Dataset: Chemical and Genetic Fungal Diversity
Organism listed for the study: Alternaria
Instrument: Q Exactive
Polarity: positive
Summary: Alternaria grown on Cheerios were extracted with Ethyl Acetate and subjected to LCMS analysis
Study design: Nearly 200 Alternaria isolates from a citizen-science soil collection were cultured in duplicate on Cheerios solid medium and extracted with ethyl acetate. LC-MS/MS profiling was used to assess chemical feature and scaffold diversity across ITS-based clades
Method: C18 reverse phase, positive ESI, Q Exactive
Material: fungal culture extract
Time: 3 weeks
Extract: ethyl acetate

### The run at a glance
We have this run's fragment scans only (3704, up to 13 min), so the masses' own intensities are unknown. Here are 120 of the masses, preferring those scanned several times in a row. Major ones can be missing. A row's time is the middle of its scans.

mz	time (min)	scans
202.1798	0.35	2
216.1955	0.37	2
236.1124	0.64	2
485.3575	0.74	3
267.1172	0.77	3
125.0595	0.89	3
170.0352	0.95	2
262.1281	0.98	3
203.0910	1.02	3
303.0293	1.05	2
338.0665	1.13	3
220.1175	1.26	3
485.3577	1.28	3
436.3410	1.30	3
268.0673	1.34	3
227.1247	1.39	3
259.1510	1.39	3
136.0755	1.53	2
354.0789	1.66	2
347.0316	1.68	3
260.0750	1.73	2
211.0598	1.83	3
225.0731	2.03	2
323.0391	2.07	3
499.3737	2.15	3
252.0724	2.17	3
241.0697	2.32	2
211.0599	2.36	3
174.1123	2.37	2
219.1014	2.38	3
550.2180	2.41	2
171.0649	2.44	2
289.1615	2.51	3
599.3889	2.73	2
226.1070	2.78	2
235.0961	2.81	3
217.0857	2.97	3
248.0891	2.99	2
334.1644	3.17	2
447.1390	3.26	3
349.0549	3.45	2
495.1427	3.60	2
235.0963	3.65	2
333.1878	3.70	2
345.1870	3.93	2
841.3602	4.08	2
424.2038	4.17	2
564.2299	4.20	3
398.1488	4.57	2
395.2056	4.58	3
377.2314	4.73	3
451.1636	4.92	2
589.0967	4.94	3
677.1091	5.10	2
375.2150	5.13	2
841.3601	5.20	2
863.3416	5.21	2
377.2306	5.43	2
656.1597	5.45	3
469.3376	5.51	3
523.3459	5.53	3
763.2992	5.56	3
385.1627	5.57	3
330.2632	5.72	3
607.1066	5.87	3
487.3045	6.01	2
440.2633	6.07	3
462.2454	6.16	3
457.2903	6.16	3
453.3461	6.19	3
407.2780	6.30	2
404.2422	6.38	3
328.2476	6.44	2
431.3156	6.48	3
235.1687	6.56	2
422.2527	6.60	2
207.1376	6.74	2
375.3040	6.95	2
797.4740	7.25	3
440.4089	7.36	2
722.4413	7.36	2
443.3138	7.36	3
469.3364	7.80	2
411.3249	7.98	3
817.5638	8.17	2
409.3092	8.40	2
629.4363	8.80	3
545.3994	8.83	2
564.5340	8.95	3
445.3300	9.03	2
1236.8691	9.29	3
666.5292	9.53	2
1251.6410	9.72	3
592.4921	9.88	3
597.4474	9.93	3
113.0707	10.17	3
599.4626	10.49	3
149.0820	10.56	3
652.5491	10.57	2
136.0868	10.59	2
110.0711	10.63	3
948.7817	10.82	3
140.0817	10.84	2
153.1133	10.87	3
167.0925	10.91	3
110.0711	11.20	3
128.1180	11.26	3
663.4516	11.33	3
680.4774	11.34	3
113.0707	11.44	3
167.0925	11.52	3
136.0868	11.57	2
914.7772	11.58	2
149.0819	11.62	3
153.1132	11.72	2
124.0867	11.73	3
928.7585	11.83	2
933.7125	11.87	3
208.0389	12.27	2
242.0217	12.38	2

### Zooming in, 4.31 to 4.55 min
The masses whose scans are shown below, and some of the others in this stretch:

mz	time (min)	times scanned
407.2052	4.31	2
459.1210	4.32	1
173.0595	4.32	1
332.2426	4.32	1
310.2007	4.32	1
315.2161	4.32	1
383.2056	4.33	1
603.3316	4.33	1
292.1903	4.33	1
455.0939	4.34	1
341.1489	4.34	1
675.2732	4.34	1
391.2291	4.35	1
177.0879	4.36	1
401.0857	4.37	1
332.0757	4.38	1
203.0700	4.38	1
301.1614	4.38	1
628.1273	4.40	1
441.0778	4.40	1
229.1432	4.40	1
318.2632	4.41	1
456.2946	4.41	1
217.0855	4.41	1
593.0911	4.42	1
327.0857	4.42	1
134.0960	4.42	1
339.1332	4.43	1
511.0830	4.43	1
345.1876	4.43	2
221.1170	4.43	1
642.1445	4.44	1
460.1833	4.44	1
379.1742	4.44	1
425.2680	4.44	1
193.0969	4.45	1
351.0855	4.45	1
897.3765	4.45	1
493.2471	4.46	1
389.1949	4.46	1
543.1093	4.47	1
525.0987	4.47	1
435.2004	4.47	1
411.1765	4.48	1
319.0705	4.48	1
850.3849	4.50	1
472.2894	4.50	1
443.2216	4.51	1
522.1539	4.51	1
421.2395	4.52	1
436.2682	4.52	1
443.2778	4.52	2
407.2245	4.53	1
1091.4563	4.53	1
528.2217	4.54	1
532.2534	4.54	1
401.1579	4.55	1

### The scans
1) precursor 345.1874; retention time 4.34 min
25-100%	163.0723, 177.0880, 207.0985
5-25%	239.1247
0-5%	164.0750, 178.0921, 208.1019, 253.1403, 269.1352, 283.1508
Ion formula C13H25N6O5+; adduct and structure open. Another ion of the same compound would help confirm this. Confidence 0.91.
Peaks: 163.0723 C6H7N6+ | 177.0880 C7H9N6+ | 239.1247 C9H15N6O2+ | 269.1352 C10H17N6O3+ (loss of C3H8O2)

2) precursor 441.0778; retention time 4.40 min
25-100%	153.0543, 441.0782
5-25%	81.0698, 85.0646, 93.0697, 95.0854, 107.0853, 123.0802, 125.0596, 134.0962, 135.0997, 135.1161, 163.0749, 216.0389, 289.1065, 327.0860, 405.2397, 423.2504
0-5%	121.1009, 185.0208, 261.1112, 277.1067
Fragments with one fitting formula: 153.0543 C8H9O3+, 135.1161 C10H15+, 134.0962 C9H12N+, 125.0596 C7H9O2+, 123.0802 C8H11O+, 121.1009 C9H13+, 107.0853 C8H11+, 95.0854 C7H11+, 93.0697 C7H9+, 85.0646 C5H9O+, 81.0698 C6H9+. No confident formula. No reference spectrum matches.

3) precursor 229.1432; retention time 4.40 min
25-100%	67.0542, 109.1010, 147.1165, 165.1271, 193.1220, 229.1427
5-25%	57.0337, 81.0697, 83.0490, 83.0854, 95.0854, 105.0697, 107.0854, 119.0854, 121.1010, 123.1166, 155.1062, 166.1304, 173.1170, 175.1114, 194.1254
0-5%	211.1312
Likely the lipid FA 12:2;O2 (C12H20O4, [M+H]+). Confidence 0.71.
Peaks: 57.0337 C3H5O+ | 67.0542 C5H7+ | 81.0697 C6H9+ | 83.0490 C5H7O+ | 83.0854 C6H11+ | 95.0854 C7H11+ | 105.0697 C8H9+ | 107.0854 C8H11+ | 109.1010 C8H13+ | 119.0854 C9H11+ | 121.1010 C9H13+ | 123.1166 C9H15+ | 147.1165 C11H15+ | 155.1062 C9H15O2+ (loss of C3H6O2) | 165.1271 C11H17O+ (loss of CH2O2 + H2O) | 173.1170 C9H17O3+ (loss of C3H4O) | 175.1114 C12H15O+ (loss of 3 H2O) | 193.1220 C12H17O2+ (loss of 2 H2O) | 229.1427 C12H21O4+ (precursor)

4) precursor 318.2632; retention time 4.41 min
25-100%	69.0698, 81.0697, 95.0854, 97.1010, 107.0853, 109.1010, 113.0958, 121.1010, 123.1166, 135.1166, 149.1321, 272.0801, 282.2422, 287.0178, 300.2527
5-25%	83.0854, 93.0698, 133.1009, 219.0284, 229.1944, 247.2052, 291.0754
Best ion formula, uncertain: C17H36NO4+. Confidence 0.82.
Peaks: 69.0698 C5H9+ | 81.0697 C6H9+ | 83.0854 C6H11+ | 93.0698 C7H9+ | 95.0854 C7H11+ | 97.1010 C7H13+ | 107.0853 C8H11+ | 109.1010 C8H13+ | 113.0958 C7H13O+ | 121.1010 C9H13+ | 123.1166 C9H15+ | 133.1009 C10H13+ | 135.1166 C10H15+ | 149.1321 C11H17+ | 229.1944 C17H25+ | 247.2052 C17H27O+ | 282.2422 C17H32NO2+ (loss of 2 H2O) | 300.2527 C17H34NO3+ (loss of H2O)

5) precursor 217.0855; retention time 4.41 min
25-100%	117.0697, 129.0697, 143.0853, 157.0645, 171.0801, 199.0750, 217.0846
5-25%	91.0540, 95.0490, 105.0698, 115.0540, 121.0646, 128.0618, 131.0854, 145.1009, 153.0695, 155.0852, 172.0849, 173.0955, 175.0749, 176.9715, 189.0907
Ion formula C13H13O3+; adduct and structure open. Confidence 1.00.
Peaks: 91.0540 C7H7+ | 95.0490 C6H7O+ | 105.0698 C8H9+ | 115.0540 C9H7+ | 117.0697 C9H9+ | 121.0646 C8H9O+ (loss of C5H4O2) | 128.0618 C10H8+• | 129.0697 C10H9+ (loss of C3H4O3) | 131.0854 C10H11+ (loss of C3H2O3) | 143.0853 C11H11+ (loss of C2H2O3) | 145.1009 C11H13+ (loss of C2O3) | 153.0695 C12H9+ (loss of CH2O2 + H2O) | 155.0852 C12H11+ (loss of CH2O3) | 157.0645 C11H9O+ (loss of C2H4O2) | 171.0801 C12H11O+ (loss of CH2O2) | 173.0955 C12H13O+ (loss of CO2) | 175.0749 C11H11O2+ (loss of C2H2O) | 189.0907 C12H13O2+ (loss of CO) | 199.0750 C13H11O2+ (loss of H2O) | 217.0846 C13H13O3+ (precursor)

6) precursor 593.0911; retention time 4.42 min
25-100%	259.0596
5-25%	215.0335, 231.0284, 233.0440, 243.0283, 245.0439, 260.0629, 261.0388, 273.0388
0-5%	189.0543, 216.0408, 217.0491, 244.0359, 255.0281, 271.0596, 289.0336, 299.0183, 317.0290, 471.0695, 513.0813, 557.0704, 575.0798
Ion formula C29H21O14+; adduct and structure open. Confidence 1.00.
Peaks: 215.0335 C12H7O4+ | 217.0491 C12H9O4+ | 231.0284 C12H7O5+ | 233.0440 C12H9O5+ | 243.0283 C13H7O5+ | 245.0439 C13H9O5+ | 259.0596 C14H11O5+ | 261.0388 C13H9O6+ | 273.0388 C14H9O6+ | 317.0290 C15H9O8+ | 557.0704 C29H17O12+ (loss of 2 H2O) | 575.0798 C29H19O13+ (loss of H2O)

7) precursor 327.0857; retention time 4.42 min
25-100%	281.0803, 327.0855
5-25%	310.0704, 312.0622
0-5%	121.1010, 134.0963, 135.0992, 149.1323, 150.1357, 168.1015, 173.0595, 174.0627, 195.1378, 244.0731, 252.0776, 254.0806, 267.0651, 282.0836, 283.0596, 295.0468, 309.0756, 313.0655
Likely formula C18H14O6 ([M+H]+, ion C18H15O6+). Confidence 0.94.
Peaks: 173.0595 C11H9O2+ | 281.0803 C17H13O4+ (loss of CH2O2) | 312.0622 C17H12O6+• | 327.0855 C18H15O6+ (precursor)

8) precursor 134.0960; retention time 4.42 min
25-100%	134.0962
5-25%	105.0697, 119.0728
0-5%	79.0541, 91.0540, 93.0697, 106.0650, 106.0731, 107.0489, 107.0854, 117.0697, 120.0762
Ion formula C9H12N+; adduct and structure open. Confidence 1.00.
Peaks: 79.0541 C6H7+ (loss of C3H5N) | 91.0540 C7H7+ (loss of C2H5N) | 93.0697 C7H9+ (loss of C2H3N) | 105.0697 C8H9+ (loss of CH3N) | 106.0650 C7H8N+ (loss of C2H4) | 107.0854 C8H11+ (loss of HCN) | 117.0697 C9H9+ (loss of NH3) | 119.0728 C8H9N+• | 134.0962 C9H12N+ (precursor)

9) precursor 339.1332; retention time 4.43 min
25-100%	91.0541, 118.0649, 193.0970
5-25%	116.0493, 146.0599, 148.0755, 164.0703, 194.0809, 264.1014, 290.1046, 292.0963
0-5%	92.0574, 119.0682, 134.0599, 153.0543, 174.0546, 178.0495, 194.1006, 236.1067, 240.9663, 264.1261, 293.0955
Likely formula C19H18N2O4 ([M+H]+, ion C19H19N2O4+). Confidence 0.86.
Peaks: 91.0541 C7H7+ | 116.0493 C8H6N+ | 118.0649 C8H8N+ | 134.0599 C8H8NO+ | 146.0599 C9H8NO+ | 148.0755 C9H10NO+ | 164.0703 C9H10NO2+ | 193.0970 C10H13N2O2+ | 194.0809 C10H12NO3+ | 236.1067 C16H14NO+ | 264.1014 C17H14NO2+ (loss of C2H5NO2) | 292.0963 C18H14NO3+ (loss of CH5NO)
Structure candidates for C19H18N2O4 [M+H]+, most likely first: CON1C(=O)C(=Cc2ccccc2)NC(=O)C1(O)Cc1ccccc1 (in silico), p=0.12 | none of these, p=0.88

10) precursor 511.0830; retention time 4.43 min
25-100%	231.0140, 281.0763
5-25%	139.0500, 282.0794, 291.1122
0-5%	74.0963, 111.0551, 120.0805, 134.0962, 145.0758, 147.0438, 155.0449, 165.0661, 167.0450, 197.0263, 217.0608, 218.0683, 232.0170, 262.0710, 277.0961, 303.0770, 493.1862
Candidate ion formulas, none certain: C21H23N2O9S2+, score 0.59. If right, neutral C21H22N2O9S2, [M+H]+. Assuming C21H23N2O9S2+: assigned ions: 291.1122 C18H15N2O2+, 139.0500 C6H7N2O2+, 111.0551 C5H7N2O+. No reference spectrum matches.

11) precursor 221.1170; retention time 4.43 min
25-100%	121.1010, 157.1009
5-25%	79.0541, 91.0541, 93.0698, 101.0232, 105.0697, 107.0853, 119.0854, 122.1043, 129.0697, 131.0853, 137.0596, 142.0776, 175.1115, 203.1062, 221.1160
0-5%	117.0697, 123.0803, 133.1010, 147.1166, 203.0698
Ion formula C13H17O3+; adduct and structure open. Confidence 1.00.
Peaks: 79.0541 C6H7+ | 91.0541 C7H7+ | 93.0698 C7H9+ | 101.0232 C4H5O3+ | 105.0697 C8H9+ | 107.0853 C8H11+ | 117.0697 C9H9+ | 119.0854 C9H11+ | 121.1010 C9H13+ | 123.0803 C8H11O+ (loss of C5H6O2) | 129.0697 C10H9+ (loss of C3H8O3) | 131.0853 C10H11+ (loss of C3H6O3) | 133.1010 C10H13+ (loss of C3H4O3) | 137.0596 C8H9O2+ (loss of C5H8O) | 147.1166 C11H15+ (loss of C2H2O3) | 157.1009 C12H13+ (loss of CH2O2 + H2O) | 175.1115 C12H15O+ (loss of CH2O2) | 203.1062 C13H15O2+ (loss of H2O) | 221.1160 C13H17O3+ (precursor)

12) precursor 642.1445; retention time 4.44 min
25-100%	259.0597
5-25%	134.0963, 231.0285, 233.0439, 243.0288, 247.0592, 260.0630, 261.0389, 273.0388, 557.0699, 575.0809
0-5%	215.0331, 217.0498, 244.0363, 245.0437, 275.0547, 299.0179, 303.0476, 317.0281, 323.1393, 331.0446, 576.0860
Ion formula C30H28NO15+; adduct and structure open. Confidence 0.91.
Peaks: 134.0963 C9H12N+ | 231.0285 C12H7O5+ | 233.0439 C12H9O5+ | 243.0288 C13H7O5+ | 247.0592 C13H11O5+ | 259.0597 C14H11O5+ | 261.0389 C13H9O6+ | 273.0388 C14H9O6+ | 331.0446 C16H11O8+ | 557.0699 C29H17O12+ | 575.0809 C29H19O13+

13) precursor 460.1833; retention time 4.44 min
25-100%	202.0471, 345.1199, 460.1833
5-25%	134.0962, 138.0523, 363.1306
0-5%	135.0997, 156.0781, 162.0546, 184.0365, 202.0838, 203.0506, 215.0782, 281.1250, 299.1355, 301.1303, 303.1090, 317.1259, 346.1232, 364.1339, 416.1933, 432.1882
Best ion formula, uncertain: C24H25F3N3O3+. Confidence 0.51.
Peaks: 134.0962 C9H12N+ | 138.0523 C5H7F3N+ | 156.0781 C3H11FN3O3+ | 184.0365 C9H5F3N+ | 202.0471 C9H7F3NO+ | 202.0838 C10H11F3N+ | 460.1833 C24H25F3N3O3+ (precursor)

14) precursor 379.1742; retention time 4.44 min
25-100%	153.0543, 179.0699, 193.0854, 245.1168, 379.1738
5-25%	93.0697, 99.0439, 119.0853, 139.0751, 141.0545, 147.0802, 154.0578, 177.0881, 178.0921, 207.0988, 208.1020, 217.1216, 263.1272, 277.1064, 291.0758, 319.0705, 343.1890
Likely formula C20H26O7 ([M+H]+, ion C20H27O7+). Confidence 0.70.
Peaks: 93.0697 C7H9+ | 99.0439 C5H7O2+ | 119.0853 C9H11+ | 139.0751 C8H11O2+ | 141.0545 C7H9O3+ | 147.0802 C10H11O+ | 153.0543 C8H9O3+ | 179.0699 C10H11O3+ | 193.0854 C11H13O3+ | 217.1216 C14H17O2+ | 245.1168 C15H17O3+ | 263.1272 C15H19O4+ | 277.1064 C15H17O5+ | 379.1738 C20H27O7+ (precursor)
Structure candidates for C20H26O7 [M+H]+, most likely first: COc1cc(CCC(O)CC(O)CCc2ccc(O)c(O)c2)cc(O)c1O, p=0.10 | none of these, p=0.90

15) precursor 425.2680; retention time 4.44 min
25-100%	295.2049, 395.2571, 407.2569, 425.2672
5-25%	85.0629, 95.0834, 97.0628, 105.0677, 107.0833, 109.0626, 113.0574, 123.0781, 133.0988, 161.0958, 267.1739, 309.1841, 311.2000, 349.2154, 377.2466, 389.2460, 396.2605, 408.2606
Ion formula C27H37O4+; adduct and structure open. Confidence 0.96.
Peaks: 161.0958 C11H13O+ | 267.1739 C19H23O+ | 295.2049 C21H27O+ | 309.1841 C21H25O2+ | 311.2000 C21H27O2+ | 349.2154 C24H29O2+ (loss of C3H8O2) | 377.2466 C26H33O2+ (loss of CH4O2) | 389.2460 C27H33O2+ (loss of 2 H2O) | 395.2571 C26H35O3+ (loss of CH2O) | 407.2569 C27H35O3+ (loss of H2O) | 425.2672 C27H37O4+ (precursor)

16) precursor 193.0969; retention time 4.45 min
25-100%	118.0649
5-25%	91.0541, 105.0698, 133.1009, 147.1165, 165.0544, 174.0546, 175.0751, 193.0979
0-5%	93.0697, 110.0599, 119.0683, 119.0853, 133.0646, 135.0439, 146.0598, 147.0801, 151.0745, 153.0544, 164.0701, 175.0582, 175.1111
Likely formula C10H12N2O2 ([M+H]+, ion C10H13N2O2+). Confidence 0.82.
Peaks: 91.0541 C7H7+ | 105.0698 C8H9+ (loss of C2H4N2O2) | 118.0649 C8H8N+ (loss of C2H5NO2) | 119.0853 C9H11+ (loss of CH2N2O2) | 151.0745 C9H11O2+ (loss of CH2N2) | 164.0701 C9H10NO2+ (loss of CH3N) | 193.0979 C10H13N2O2+ (precursor)

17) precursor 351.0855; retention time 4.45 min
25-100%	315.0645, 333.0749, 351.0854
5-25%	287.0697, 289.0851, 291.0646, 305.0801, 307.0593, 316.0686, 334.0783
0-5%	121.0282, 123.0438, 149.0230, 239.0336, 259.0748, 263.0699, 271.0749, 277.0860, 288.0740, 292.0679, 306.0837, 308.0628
Ion formula C20H15O6+; adduct and structure open. Confidence 1.00.
Peaks: 271.0749 C19H11O2+ (loss of CH4O4) | 287.0697 C19H11O3+ (loss of CH2O2 + H2O) | 289.0851 C19H13O3+ (loss of CH2O3) | 291.0646 C18H11O4+ (loss of C2H4O2) | 305.0801 C19H13O4+ (loss of CH2O2) | 307.0593 C18H11O5+ (loss of C2H4O) | 315.0645 C20H11O4+ (loss of 2 H2O) | 333.0749 C20H13O5+ (loss of H2O) | 351.0854 C20H15O6+ (precursor)

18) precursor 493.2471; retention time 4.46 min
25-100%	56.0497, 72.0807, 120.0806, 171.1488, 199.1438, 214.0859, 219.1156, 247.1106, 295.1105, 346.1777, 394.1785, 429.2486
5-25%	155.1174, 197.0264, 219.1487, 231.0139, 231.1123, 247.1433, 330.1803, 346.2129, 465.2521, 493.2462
Neutral losses: CO to 465.2521. Fragments with one fitting formula: 171.1488 C9H19N2O+, 155.1174 C8H15N2O+, 120.0806 C8H10N+, 72.0807 C4H10N+, 56.0497 C3H6N+. Commonly read as 120.0806 (phenylalanine immonium), though other structures fit. Candidate ion formulas, none certain: C24H37N4O5S+, score 0.33. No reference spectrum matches.

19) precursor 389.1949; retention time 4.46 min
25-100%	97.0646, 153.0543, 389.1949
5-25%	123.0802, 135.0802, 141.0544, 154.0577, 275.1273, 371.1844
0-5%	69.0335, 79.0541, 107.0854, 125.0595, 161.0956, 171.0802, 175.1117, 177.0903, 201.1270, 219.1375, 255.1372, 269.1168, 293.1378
Ion formula C22H29O6+; adduct and structure open. Confidence 1.00.
Peaks: 97.0646 C6H9O+ | 123.0802 C8H11O+ | 135.0802 C9H11O+ | 141.0544 C7H9O3+ | 153.0543 C8H9O3+ | 201.1270 C14H17O+ | 219.1375 C14H19O2+ | 275.1273 C16H19O4+ | 293.1378 C16H21O5+ (loss of C6H8O) | 371.1844 C22H27O5+ (loss of H2O) | 389.1949 C22H29O6+ (precursor)

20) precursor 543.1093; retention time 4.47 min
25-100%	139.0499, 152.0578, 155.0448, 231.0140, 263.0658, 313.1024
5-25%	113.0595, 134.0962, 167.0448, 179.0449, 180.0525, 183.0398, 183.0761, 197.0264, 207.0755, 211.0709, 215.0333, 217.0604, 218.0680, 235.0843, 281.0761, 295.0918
Fragments with one fitting formula: 155.0448 C6H7N2O3+, 139.0499 C6H7N2O2+, 134.0962 C9H12N+, 113.0595 C6H9O2+. Candidate ion formulas, none certain: C22H27N2O10S2+, score 0.15. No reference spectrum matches.

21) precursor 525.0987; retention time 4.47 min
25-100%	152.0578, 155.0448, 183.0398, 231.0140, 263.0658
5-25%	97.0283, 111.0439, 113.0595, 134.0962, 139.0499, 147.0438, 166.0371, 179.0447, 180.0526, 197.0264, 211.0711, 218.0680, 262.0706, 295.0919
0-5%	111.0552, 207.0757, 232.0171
Fragments with one fitting formula: 155.0448 C6H7N2O3+, 139.0499 C6H7N2O2+, 134.0962 C9H12N+, 113.0595 C6H9O2+, 111.0439 C6H7O2+, 97.0283 C5H5O2+. Candidate ion formulas, none certain: C22H25N2O9S2+, score 0.19. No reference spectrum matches.

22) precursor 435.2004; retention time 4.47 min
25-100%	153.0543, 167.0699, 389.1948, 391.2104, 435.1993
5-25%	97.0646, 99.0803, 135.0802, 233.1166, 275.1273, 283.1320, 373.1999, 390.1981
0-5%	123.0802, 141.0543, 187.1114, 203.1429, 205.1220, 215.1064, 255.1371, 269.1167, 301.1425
Ion formula C23H31O8+; adduct and structure open. Confidence 0.99.
Peaks: 97.0646 C6H9O+ | 99.0803 C6H11O+ | 123.0802 C8H11O+ | 135.0802 C9H11O+ | 153.0543 C8H9O3+ | 167.0699 C9H11O3+ | 205.1220 C13H17O2+ | 233.1166 C14H17O3+ | 269.1167 C17H17O3+ | 275.1273 C16H19O4+ | 283.1320 C18H19O3+ | 373.1999 C22H29O5+ (loss of CH2O3) | 389.1948 C22H29O6+ (loss of CH2O2) | 391.2104 C22H31O6+ (loss of CO2) | 435.1993 C23H31O8+ (precursor)

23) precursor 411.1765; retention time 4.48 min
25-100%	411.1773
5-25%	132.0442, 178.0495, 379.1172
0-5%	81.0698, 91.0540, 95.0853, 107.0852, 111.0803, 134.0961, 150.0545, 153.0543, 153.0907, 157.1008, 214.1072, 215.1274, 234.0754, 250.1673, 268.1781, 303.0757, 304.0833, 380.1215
Ion formula C22H28NaO6+; adduct and structure open. A better scan would help confirm this.

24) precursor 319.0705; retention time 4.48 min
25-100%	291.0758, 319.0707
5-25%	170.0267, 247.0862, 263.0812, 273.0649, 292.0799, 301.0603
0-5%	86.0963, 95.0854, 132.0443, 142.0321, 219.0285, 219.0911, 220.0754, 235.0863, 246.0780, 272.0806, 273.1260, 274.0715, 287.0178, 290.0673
Likely formula C18H10N2O4 ([M+H]+, ion C18H11N2O4+). Confidence 0.90.
Peaks: 219.0911 C15H11N2+ (loss of C3O4) | 220.0754 C15H10NO+ (loss of C3HNO3) | 247.0862 C16H11N2O+ (loss of C2O3) | 263.0812 C16H11N2O2+ (loss of C2O2) | 273.0649 C17H9N2O2+ (loss of CH2O2) | 291.0758 C17H11N2O3+ (loss of CO) | 319.0707 C18H11N2O4+ (precursor)
Structure candidates for C18H10N2O4 [M+H]+, most likely first: Melanin, Cc1c(=O)c(=O)c2c3c[nH]c4c(C)c(=O)c(=O)c(c5c[nH]c1c52)c43, p=0.14 | none of these, p=0.86

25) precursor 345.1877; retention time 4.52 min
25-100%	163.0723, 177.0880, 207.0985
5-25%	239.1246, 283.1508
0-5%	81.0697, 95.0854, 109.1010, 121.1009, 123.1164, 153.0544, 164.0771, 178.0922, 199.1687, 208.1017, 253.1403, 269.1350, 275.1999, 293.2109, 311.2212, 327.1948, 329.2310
Best ion formula, uncertain: C13H25N6O5+. Another ion of the same compound would help confirm this. Confidence 0.66.
Peaks: 163.0723 C6H7N6+ | 177.0880 C7H9N6+ | 239.1246 C9H15N6O2+ | 253.1403 C10H17N6O2+ (loss of C3H8O3) | 269.1350 C10H17N6O3+ (loss of C3H8O2) | 283.1508 C11H19N6O3+ (loss of C2H6O2)

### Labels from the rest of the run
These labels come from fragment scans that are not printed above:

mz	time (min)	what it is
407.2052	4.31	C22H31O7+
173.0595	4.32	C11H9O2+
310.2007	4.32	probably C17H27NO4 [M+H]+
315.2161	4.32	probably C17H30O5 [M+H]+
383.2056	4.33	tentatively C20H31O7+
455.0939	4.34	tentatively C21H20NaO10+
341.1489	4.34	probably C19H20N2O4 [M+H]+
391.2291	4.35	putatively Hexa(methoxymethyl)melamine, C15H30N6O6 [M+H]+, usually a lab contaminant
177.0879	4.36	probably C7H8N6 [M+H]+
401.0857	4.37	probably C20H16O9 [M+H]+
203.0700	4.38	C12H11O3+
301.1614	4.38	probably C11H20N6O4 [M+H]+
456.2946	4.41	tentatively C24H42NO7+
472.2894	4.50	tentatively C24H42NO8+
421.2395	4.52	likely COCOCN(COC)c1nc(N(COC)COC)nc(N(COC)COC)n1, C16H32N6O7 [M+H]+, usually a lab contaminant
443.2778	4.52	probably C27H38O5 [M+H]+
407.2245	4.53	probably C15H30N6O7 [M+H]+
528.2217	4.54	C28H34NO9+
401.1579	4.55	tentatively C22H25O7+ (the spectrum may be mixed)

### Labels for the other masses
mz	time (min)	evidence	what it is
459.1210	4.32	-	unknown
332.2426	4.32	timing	probably [M+NH4]+ of the molecule that gives 315.2161 (C17H30O5)
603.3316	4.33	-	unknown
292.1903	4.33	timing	probably [M+H-H2O]+ of the molecule that gives 310.2007 (C17H27NO4)
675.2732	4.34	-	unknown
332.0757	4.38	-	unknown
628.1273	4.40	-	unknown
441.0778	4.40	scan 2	unknown
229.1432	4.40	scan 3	likely FA 12:2;O2, C12H20O4 [M+H]+
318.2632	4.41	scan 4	tentatively C17H36NO4+
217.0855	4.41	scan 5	C13H13O3+
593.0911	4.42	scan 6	C29H21O14+
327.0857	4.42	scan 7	probably C18H14O6 [M+H]+
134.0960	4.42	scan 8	C9H12N+
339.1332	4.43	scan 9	probably C19H18N2O4 [M+H]+
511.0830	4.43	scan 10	unknown
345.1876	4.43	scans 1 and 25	probably C13H25N6O5+
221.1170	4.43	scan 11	C13H17O3+
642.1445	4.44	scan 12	C30H28NO15+
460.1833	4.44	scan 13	tentatively C24H25F3N3O3+
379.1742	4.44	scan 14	probably C20H26O7 [M+H]+
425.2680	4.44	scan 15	C27H37O4+
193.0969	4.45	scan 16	probably C10H12N2O2 [M+H]+
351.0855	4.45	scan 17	C20H15O6+
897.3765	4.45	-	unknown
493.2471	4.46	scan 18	unknown
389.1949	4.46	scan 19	C22H29O6+
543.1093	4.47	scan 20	unknown
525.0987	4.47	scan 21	unknown
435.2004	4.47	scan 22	C23H31O8+
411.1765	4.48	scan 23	probably C22H28NaO6+
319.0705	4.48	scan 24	probably C18H10N2O4 [M+H]+
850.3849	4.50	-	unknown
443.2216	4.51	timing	probably [M+Na]+ of the molecule that gives 421.2395 (likely COCOCN(COC)c1nc(N(COC)COC)nc(N(COC)COC)n1), usually a lab contaminant
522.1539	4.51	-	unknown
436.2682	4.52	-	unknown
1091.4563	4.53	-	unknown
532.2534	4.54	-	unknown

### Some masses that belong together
- At 4.32 min, 2 masses probably come from one molecule, C17H27NO4: 310.2007 [M+H]+ and 292.1903 [M+H-H2O]+.
- At 4.32 min, 2 masses probably come from one molecule, C17H30O5: 315.2161 [M+H]+ and 332.2426 [M+NH4]+.
- At 4.52 min, 2 masses probably come from one molecule, likely COCOCN(COC)c1nc(N(COC)COC)nc(N(COC)COC)n1 (C16H32N6O7), usually a lab contaminant: 421.2395 [M+H]+ and 443.2216 [M+Na]+.